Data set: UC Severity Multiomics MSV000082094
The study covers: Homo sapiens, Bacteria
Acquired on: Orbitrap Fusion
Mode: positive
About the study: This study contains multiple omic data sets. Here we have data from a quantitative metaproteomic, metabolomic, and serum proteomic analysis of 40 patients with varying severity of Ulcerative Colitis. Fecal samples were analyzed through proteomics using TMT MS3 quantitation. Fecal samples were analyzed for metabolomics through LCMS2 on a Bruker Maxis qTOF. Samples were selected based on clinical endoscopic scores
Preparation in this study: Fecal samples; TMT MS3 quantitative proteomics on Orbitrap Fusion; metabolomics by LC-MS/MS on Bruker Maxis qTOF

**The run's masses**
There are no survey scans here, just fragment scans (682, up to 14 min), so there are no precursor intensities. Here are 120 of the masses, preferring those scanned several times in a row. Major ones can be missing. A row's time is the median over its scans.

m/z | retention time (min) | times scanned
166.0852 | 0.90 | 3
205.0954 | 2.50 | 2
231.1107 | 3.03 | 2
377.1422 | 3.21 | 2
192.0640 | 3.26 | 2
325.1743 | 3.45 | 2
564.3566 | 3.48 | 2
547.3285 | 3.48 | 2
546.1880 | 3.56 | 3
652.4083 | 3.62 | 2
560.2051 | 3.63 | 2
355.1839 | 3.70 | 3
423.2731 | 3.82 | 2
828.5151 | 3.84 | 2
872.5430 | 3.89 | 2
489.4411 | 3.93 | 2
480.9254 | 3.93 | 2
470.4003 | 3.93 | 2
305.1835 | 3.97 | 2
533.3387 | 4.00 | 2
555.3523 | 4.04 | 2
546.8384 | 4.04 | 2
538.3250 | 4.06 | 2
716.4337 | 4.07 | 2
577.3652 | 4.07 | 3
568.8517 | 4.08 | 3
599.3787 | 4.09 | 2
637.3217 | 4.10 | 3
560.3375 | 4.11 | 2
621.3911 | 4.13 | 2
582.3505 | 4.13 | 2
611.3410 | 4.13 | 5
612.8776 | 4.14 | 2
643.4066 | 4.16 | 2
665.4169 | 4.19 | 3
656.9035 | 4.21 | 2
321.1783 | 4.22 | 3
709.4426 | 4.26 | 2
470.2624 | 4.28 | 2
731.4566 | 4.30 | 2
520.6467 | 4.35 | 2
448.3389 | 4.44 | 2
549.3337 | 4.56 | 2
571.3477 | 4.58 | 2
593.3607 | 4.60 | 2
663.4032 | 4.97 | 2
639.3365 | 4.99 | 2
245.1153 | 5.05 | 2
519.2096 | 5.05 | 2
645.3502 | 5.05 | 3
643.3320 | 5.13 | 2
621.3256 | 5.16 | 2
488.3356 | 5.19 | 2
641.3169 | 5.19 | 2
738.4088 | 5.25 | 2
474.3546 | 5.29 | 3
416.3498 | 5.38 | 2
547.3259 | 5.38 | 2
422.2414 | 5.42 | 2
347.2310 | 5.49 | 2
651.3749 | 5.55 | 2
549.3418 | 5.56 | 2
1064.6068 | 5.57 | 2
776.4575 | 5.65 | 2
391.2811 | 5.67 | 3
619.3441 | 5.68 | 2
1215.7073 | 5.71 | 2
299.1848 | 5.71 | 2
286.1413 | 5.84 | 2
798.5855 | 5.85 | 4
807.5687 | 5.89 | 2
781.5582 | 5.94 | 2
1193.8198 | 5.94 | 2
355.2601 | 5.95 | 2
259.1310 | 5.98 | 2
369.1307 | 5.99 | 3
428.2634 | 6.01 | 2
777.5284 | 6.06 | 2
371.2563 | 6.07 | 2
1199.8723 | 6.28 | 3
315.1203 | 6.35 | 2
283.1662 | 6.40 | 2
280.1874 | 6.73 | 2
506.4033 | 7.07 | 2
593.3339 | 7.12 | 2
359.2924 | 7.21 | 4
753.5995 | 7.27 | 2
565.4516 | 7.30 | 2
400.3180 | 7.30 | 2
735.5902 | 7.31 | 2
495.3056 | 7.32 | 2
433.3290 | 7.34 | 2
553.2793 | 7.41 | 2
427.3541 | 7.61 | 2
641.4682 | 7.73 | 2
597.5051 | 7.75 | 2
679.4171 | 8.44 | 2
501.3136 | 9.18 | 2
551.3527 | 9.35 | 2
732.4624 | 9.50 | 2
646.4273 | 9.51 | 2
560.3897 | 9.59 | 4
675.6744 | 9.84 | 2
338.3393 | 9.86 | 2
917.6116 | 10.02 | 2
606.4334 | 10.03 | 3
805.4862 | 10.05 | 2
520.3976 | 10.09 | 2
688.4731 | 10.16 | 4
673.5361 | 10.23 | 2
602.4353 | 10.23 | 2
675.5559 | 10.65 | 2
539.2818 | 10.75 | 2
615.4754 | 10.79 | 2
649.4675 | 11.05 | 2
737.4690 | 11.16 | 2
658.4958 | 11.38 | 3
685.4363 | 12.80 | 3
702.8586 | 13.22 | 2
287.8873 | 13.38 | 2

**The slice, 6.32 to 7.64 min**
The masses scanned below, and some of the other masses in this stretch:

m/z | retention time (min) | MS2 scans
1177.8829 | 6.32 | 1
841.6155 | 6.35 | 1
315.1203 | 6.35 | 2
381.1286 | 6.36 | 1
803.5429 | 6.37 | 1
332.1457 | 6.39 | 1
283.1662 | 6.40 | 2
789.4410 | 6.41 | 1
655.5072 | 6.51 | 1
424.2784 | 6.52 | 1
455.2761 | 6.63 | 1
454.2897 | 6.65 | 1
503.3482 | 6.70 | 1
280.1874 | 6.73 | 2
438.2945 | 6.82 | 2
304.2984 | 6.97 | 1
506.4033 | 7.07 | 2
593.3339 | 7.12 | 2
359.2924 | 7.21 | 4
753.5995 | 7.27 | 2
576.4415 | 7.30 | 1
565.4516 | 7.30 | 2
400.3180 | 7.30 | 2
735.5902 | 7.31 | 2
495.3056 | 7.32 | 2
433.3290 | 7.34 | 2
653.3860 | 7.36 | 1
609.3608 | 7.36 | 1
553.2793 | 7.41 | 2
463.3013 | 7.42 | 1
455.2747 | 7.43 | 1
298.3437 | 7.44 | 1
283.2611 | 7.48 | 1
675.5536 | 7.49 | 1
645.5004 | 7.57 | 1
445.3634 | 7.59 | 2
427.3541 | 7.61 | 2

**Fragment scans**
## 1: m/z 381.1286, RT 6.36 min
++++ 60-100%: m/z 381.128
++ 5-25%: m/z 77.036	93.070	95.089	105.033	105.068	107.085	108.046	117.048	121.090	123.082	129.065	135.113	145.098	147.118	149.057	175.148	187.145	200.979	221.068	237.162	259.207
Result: Best ion formula, uncertain: C20H22NaO6+.
Ranked candidates for C20H22O6 [M+Na]+: CC(C)C12OC1C1OC13C1(C)CCC4=C(COC4=O)C1=CC1OC13C2O, p=6% | COC1=C(OC)C(=O)C(C(CCCC(=O)O)c2ccccc2)=C(C)C1=O, p=4% | something else, p=90%
Annotated peaks: 93.070 = C7H9+ | 105.033 = C7H5O+ | 107.085 = C8H11+ | 149.057 = C7H10NaO2+ | 175.148 = C13H19+ | 381.128 = C20H22NaO6+ precursor

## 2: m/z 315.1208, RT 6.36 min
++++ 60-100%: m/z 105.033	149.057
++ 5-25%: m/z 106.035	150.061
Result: The ion is C18H19O5+. This scan alone may not settle the call. Much of the strong signal is not assigned to this ion.

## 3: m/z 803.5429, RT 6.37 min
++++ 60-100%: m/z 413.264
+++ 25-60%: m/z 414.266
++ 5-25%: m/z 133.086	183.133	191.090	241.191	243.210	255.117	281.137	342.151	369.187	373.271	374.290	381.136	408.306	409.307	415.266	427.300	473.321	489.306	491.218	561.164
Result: Best ion formula, uncertain: C48H76NaO8+.
Annotated peaks: 183.133 = C9H20NaO2+ | 191.090 = C8H15O5+ | 255.117 = C20H15+

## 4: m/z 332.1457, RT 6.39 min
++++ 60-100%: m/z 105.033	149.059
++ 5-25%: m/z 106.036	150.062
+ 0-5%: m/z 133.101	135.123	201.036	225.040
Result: Diethylene glycol dibenzoate, O=C(OCCOCCOC(=O)c1ccccc1)c1ccccc1; C18H18O5, [M+NH4]+. No standard was run.
Ranked candidates for C18H18O5 [M+NH4]+: Diethylene glycol dibenzoate, O=C(OCCOCCOC(=O)c1ccccc1)c1ccccc1, p=94% | something else, p=6%
Annotated peaks: 105.033 = C7H5O+ benzoyl | 133.101 = C10H13+ | 149.059 = C9H9O2+ (piece *CCOC(=O)c1ccccc1)

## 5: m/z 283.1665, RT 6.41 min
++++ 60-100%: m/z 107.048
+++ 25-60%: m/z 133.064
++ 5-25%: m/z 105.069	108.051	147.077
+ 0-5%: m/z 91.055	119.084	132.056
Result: The ion is C19H23O2+.
Ranked candidates for C19H24O3 [M+H-H2O]+: Centrolobol, Oc1ccc(CCCCC(O)CCc2ccc(O)cc2)cc1, p=10% | something else, p=90%
Annotated peaks: 91.055 = C7H7+ | 105.069 = C8H9+ | 107.048 = C7H7O+ | 119.084 = C9H11+ | 133.064 = C9H9O+

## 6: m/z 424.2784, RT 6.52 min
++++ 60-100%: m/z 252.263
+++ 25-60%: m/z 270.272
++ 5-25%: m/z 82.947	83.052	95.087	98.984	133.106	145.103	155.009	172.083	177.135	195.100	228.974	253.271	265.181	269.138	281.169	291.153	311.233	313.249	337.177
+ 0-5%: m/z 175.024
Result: Best ion formula, uncertain: C20H43NO6P+. This scan alone may not settle the call.

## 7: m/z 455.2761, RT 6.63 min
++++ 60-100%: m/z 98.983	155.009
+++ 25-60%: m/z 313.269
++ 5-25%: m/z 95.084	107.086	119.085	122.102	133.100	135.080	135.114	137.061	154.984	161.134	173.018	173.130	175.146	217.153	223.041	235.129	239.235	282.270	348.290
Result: Fragments with one fitting formula: 119.085 C9H11+, 107.086 C8H11+. No confident formula. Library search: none.

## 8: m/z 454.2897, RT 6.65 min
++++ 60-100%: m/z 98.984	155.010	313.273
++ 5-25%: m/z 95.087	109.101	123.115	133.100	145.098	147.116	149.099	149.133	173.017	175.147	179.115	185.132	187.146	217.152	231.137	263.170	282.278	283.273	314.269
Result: LPE 16:0, C21H44NO7P, [M+H]+; lysophosphatidylethanolamine by its class-specific fragments.
Annotated peaks: 98.984 = H4O4P+ | 109.101 = C8H13+ | 123.115 = C9H15+ | 133.100 = C10H13+ | 147.116 = C11H15+ | 149.133 = C11H17+ | 155.010 = C3H8O5P+ | 175.147 = C13H19+ | 185.132 = C14H17+ | 187.146 = C14H19+ | 231.137 = C15H19O2+ | 282.278 = C18H36NO+ | 313.273 = C19H37O3+ | 314.269 = C18H36NO3+

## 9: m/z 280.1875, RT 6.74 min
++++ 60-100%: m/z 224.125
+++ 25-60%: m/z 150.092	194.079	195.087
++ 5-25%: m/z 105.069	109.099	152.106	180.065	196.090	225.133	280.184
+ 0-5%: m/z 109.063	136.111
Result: Likely formula C16H25NO3 ([M+H]+, ion C16H26NO3+).
Annotated peaks: 105.069 = C8H9+ | 109.063 = C7H9O+ | 136.111 = C9H14N+ | 152.106 = C9H14NO+ | 180.065 = C9H10NO3+ | 194.079 = C10H12NO3+ | 224.125 = C12H18NO3+

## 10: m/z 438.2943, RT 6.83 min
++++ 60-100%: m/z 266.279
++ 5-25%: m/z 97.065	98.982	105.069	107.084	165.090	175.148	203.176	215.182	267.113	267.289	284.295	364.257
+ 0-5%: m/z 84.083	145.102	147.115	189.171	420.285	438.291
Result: The ion is C21H45NO6P+.

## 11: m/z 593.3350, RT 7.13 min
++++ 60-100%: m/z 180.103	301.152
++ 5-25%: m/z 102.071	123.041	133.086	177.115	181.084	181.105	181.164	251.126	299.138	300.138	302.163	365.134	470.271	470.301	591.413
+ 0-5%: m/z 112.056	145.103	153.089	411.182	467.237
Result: Likely formula C33H44N4O6 ([M+H]+, ion C33H45N4O6+). This scan alone may not settle the call.
Ranked candidates for C33H44N4O6 [M+H]+: CCC1=C(C)C(Cc2[nH]c(Cc3[nH]c(CC4NC(=O)C(C)C4CC)c(C)c3CCC(=O)O)c(CCC(=O)O)c2C)=NC1=O, p=27% | CCC1=C(C)C(Cc2[nH]c(Cc3[nH]c(CC4NC(=O)C(CC)=C4C)c(C)c3CCC(=O)O)c(CCC(=O)O)c2C)NC1=O, p=5% | something else, p=68%
Annotated peaks: 180.103 = C10H14NO2+ | 181.084 = C10H13O3+ | 299.138 = C17H19N2O3+ | 300.138 = C21H18NO+ | 302.163 = C20H20N3+ | 365.134 = C22H21O5+ | 411.182 = C24H27O6+ | 467.237 = C28H35O6+ | 470.271 = C31H36NO3+

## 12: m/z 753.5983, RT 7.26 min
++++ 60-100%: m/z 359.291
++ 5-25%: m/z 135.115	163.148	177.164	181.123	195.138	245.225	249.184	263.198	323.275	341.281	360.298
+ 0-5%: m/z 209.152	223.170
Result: The ion is C48H81O6+.
Annotated peaks: 135.115 = C10H15+ | 163.148 = C12H19+ | 177.164 = C13H21+ | 181.123 = C11H17O2+ | 195.138 = C12H19O2+ | 209.152 = C13H21O2+ | 223.170 = C14H23O2+ | 245.225 = C18H29+ | 249.184 = C16H25O2+ | 263.198 = C17H27O2+ | 341.281 = C24H37O+ | 359.291 = C24H39O2+

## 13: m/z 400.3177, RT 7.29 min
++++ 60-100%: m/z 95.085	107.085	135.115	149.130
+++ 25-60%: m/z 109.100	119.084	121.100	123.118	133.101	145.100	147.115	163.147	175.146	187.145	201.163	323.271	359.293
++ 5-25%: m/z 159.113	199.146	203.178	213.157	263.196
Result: Level 4: C26H41NO2 | [M+H]+.
Annotated peaks: 95.085 = C7H11+ | 107.085 = C8H11+ | 109.100 = C8H13+ | 119.084 = C9H11+ | 121.100 = C9H13+ | 123.118 = C9H15+ | 133.101 = C10H13+ | 135.115 = C10H15+ | 145.100 = C11H13+ | 147.115 = C11H15+ | 149.130 = C11H17+ | 163.147 = C12H19+ | 199.146 = C15H19+ | 201.163 = C15H21+ | 203.178 = C15H23+ | 323.271 = C24H35+ | 359.293 = C24H39O2+

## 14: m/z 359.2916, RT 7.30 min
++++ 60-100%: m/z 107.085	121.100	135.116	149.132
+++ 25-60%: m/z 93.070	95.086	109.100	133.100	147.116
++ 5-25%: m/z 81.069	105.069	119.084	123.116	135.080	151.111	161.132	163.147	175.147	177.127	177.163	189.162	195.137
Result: The ion is C24H39O2+. Class: Steroids and steroid derivatives. May be an in-source fragment.
Annotated peaks: 81.069 = C6H9+ | 93.070 = C7H9+ | 95.086 = C7H11+ | 105.069 = C8H9+ | 107.085 = C8H11+ | 109.100 = C8H13+ | 119.084 = C9H11+ | 121.100 = C9H13+ | 123.116 = C9H15+ | 133.100 = C10H13+ | 135.080 = C9H11O+ | 135.116 = C10H15+ | 147.116 = C11H15+ | 149.132 = C11H17+ | 151.111 = C10H15O+ | 161.132 = C12H17+ | 163.147 = C12H19+ | 175.147 = C13H19+ | 177.127 = C12H17O+ | 177.163 = C13H21+ | 189.162 = C14H21+ | 195.137 = C12H19O2+

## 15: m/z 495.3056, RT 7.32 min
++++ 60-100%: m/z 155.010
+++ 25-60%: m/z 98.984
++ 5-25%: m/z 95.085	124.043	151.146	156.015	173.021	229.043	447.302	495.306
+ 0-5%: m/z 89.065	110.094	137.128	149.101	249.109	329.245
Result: Tentatively the lipid LPG O-18:2 (C24H47O8P, [M+H]+).
Annotated peaks: 95.085 = C7H11+ | 98.984 = H4O4P+ | 151.146 = C11H19+ | 155.010 = C3H8O5P+ | 173.021 = C3H10O6P+ | 249.109 = C14H17O4+ | 329.245 = C22H33O2+ | 495.306 = C24H48O8P+ precursor

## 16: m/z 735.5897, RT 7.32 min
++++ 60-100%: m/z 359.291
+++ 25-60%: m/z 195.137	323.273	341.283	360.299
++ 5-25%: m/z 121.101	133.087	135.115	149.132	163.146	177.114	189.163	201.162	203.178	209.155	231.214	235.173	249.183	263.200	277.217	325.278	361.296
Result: Tentatively CC(CCC(=O)OC1CCC2(C)C(CCC3C2CCC2(C)C(C(C)CCC(=O)O)CCC32)C1)C1CCC2C3CCC4CC(O)CCC4(C)C3CCC12C or a related isomer (C48H78O5, [M+H]+).
Ranked candidates for C48H78O5 [M+H]+: CC(CCC(=O)OC1CCC2(C)C(CCC3C2CCC2(C)C(C(C)CCC(=O)O)CCC32)C1)C1CCC2C3CCC4CC(O)CCC4(C)C3CCC12C, p=24% | CC(CCC(=O)OC(=O)CCC(C)C1CCC2C3CCC4CC(O)CCC4(C)C3CCC12C)C1CCC2C3CCC4CC(O)CCC4(C)C3CCC12C, p=4% | something else, p=72%
Annotated peaks: 121.101 = C9H13+ | 135.115 = C10H15+ | 149.132 = C11H17+ | 163.146 = C12H19+ | 189.163 = C14H21+ | 195.137 = C12H19O2+ | 201.162 = C15H21+ | 203.178 = C15H23+ | 249.183 = C16H25O2+ | 263.200 = C17H27O2+ | 277.217 = C18H29O2+ | 323.273 = C24H35+ | 341.283 = C24H37O+ | 359.291 = C24H39O2+

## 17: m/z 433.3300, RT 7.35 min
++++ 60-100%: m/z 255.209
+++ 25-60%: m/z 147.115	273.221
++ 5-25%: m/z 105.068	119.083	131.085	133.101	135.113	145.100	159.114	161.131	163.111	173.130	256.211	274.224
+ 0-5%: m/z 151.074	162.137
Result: Likely formula C27H44O4 ([M+H]+, ion C27H45O4+).
Annotated peaks: 131.085 = C10H11+ | 133.101 = C10H13+ | 145.100 = C11H13+ | 147.115 = C11H15+ | 151.074 = C9H11O2+ | 161.131 = C12H17+ | 163.111 = C11H15O+ | 255.209 = C19H27+ | 273.221 = C19H29O+

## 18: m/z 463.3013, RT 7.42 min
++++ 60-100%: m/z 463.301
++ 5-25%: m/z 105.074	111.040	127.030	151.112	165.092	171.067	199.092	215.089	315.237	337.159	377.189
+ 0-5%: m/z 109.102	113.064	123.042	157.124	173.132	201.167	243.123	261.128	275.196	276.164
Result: Fragments with one fitting formula: 173.132 C13H17+, 151.112 C10H15O+, 109.102 C8H13+. No confident formula. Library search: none.

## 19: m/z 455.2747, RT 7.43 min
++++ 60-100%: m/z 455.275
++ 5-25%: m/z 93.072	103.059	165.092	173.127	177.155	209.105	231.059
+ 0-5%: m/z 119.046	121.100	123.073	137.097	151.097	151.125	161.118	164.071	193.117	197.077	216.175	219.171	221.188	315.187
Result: The ion is C26H40NaO5+. This ion alone may not settle the call.

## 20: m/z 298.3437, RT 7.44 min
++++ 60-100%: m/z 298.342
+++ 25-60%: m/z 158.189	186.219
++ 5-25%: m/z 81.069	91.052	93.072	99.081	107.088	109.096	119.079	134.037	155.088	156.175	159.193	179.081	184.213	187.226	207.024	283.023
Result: Fragments with one fitting formula: 158.189 C10H24N+. Tentative formulas, best first: C20H44N+, score 0.38. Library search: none.

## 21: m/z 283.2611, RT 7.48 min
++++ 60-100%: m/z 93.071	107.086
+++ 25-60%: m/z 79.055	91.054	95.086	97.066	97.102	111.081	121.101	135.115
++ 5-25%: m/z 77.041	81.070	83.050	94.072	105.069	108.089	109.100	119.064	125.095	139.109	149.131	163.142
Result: Likely formula C18H34O2 ([M+H]+, ion C18H35O2+).
Annotated peaks: 79.055 = C6H7+ | 81.070 = C6H9+ | 83.050 = C5H7O+ | 91.054 = C7H7+ | 93.071 = C7H9+ | 95.086 = C7H11+ | 97.102 = C7H13+ | 105.069 = C8H9+ | 107.086 = C8H11+ | 109.100 = C8H13+ | 111.081 = C7H11O+ | 121.101 = C9H13+ | 125.095 = C8H13O+ | 135.115 = C10H15+ | 149.131 = C11H17+

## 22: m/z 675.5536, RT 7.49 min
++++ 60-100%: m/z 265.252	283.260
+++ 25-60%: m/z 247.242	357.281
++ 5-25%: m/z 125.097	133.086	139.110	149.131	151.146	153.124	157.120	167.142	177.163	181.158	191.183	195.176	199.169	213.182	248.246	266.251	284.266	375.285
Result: No confident formula. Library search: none.

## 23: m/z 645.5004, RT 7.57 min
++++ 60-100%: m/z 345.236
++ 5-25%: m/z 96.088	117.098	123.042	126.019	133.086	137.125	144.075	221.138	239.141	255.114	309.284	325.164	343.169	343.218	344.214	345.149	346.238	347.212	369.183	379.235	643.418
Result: Fragments with one fitting formula: 144.075 C5H10N3O2+. No confident formula. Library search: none.

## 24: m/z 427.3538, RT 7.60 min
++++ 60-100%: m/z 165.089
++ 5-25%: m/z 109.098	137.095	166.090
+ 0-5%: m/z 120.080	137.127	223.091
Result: Likely formula C29H46O2 ([M+H]+, ion C29H47O2+). This scan alone may not settle the call.
Annotated peaks: 137.095 = C9H13O+ | 165.089 = C10H13O2+

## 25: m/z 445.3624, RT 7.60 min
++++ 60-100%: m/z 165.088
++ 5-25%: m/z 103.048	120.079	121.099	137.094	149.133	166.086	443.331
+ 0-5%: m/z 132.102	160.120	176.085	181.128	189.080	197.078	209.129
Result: The ion is C29H49O3+. This scan alone may not settle the call. Much of the strong signal is not assigned to this ion.

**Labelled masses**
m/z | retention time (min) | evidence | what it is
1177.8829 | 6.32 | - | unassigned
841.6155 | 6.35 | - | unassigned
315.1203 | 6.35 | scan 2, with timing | probably [M+H]+ of the molecule that gives 332.1457 (Diethylene glycol dibenzoate), usually a lab contaminant
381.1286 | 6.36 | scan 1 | tentatively C20H22NaO6+
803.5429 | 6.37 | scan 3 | tentatively C48H76NaO8+
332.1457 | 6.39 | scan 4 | Diethylene glycol dibenzoate, C18H18O5 [M+NH4]+, usually a lab contaminant
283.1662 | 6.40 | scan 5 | C19H23O2+
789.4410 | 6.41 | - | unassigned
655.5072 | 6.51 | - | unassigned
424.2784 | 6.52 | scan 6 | tentatively C20H43NO6P+
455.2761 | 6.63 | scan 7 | unassigned
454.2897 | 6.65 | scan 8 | LPE 16:0, C21H44NO7P [M+H]+
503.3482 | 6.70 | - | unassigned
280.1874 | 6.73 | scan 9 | probably C16H25NO3 [M+H]+
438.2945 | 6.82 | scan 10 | probably C21H45NO6P+
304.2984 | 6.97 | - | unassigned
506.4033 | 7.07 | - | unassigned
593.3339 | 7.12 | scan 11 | probably C33H44N4O6 [M+H]+
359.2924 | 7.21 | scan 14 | C24H39O2+
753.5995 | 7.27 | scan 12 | C48H81O6+
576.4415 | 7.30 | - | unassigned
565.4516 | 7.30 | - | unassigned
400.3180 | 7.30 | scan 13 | probably C26H41NO2 [M+H]+
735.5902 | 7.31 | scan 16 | tentatively CC(CCC(=O)OC1CCC2(C)C(CCC3C2CCC2(C)C(C(C)CCC(=O)O)CCC32)C1)C1CCC2C3CCC4CC(O)CCC4(C)C3CCC12C or an isomer, C48H78O5 [M+H]+
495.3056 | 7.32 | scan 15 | tentatively LPG O-18:2, C24H47O8P [M+H]+
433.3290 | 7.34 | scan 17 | probably C27H44O4 [M+H]+
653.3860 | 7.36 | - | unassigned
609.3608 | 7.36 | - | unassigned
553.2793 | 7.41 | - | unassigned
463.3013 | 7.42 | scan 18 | unassigned
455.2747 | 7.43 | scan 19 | probably C26H40NaO5+
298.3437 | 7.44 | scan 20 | unassigned
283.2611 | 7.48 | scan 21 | probably C18H34O2 [M+H]+
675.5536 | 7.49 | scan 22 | unassigned
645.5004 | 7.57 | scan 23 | unassigned
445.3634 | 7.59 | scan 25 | probably C29H49O3+ (the spectrum may be mixed)
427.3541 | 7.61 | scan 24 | probably C29H46O2 [M+H]+

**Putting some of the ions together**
- At 6.39 min, 2 masses probably come from one molecule, Diethylene glycol dibenzoate (C18H18O5), usually a lab contaminant: 332.1457 [M+NH4]+ and 315.1203 [M+H]+.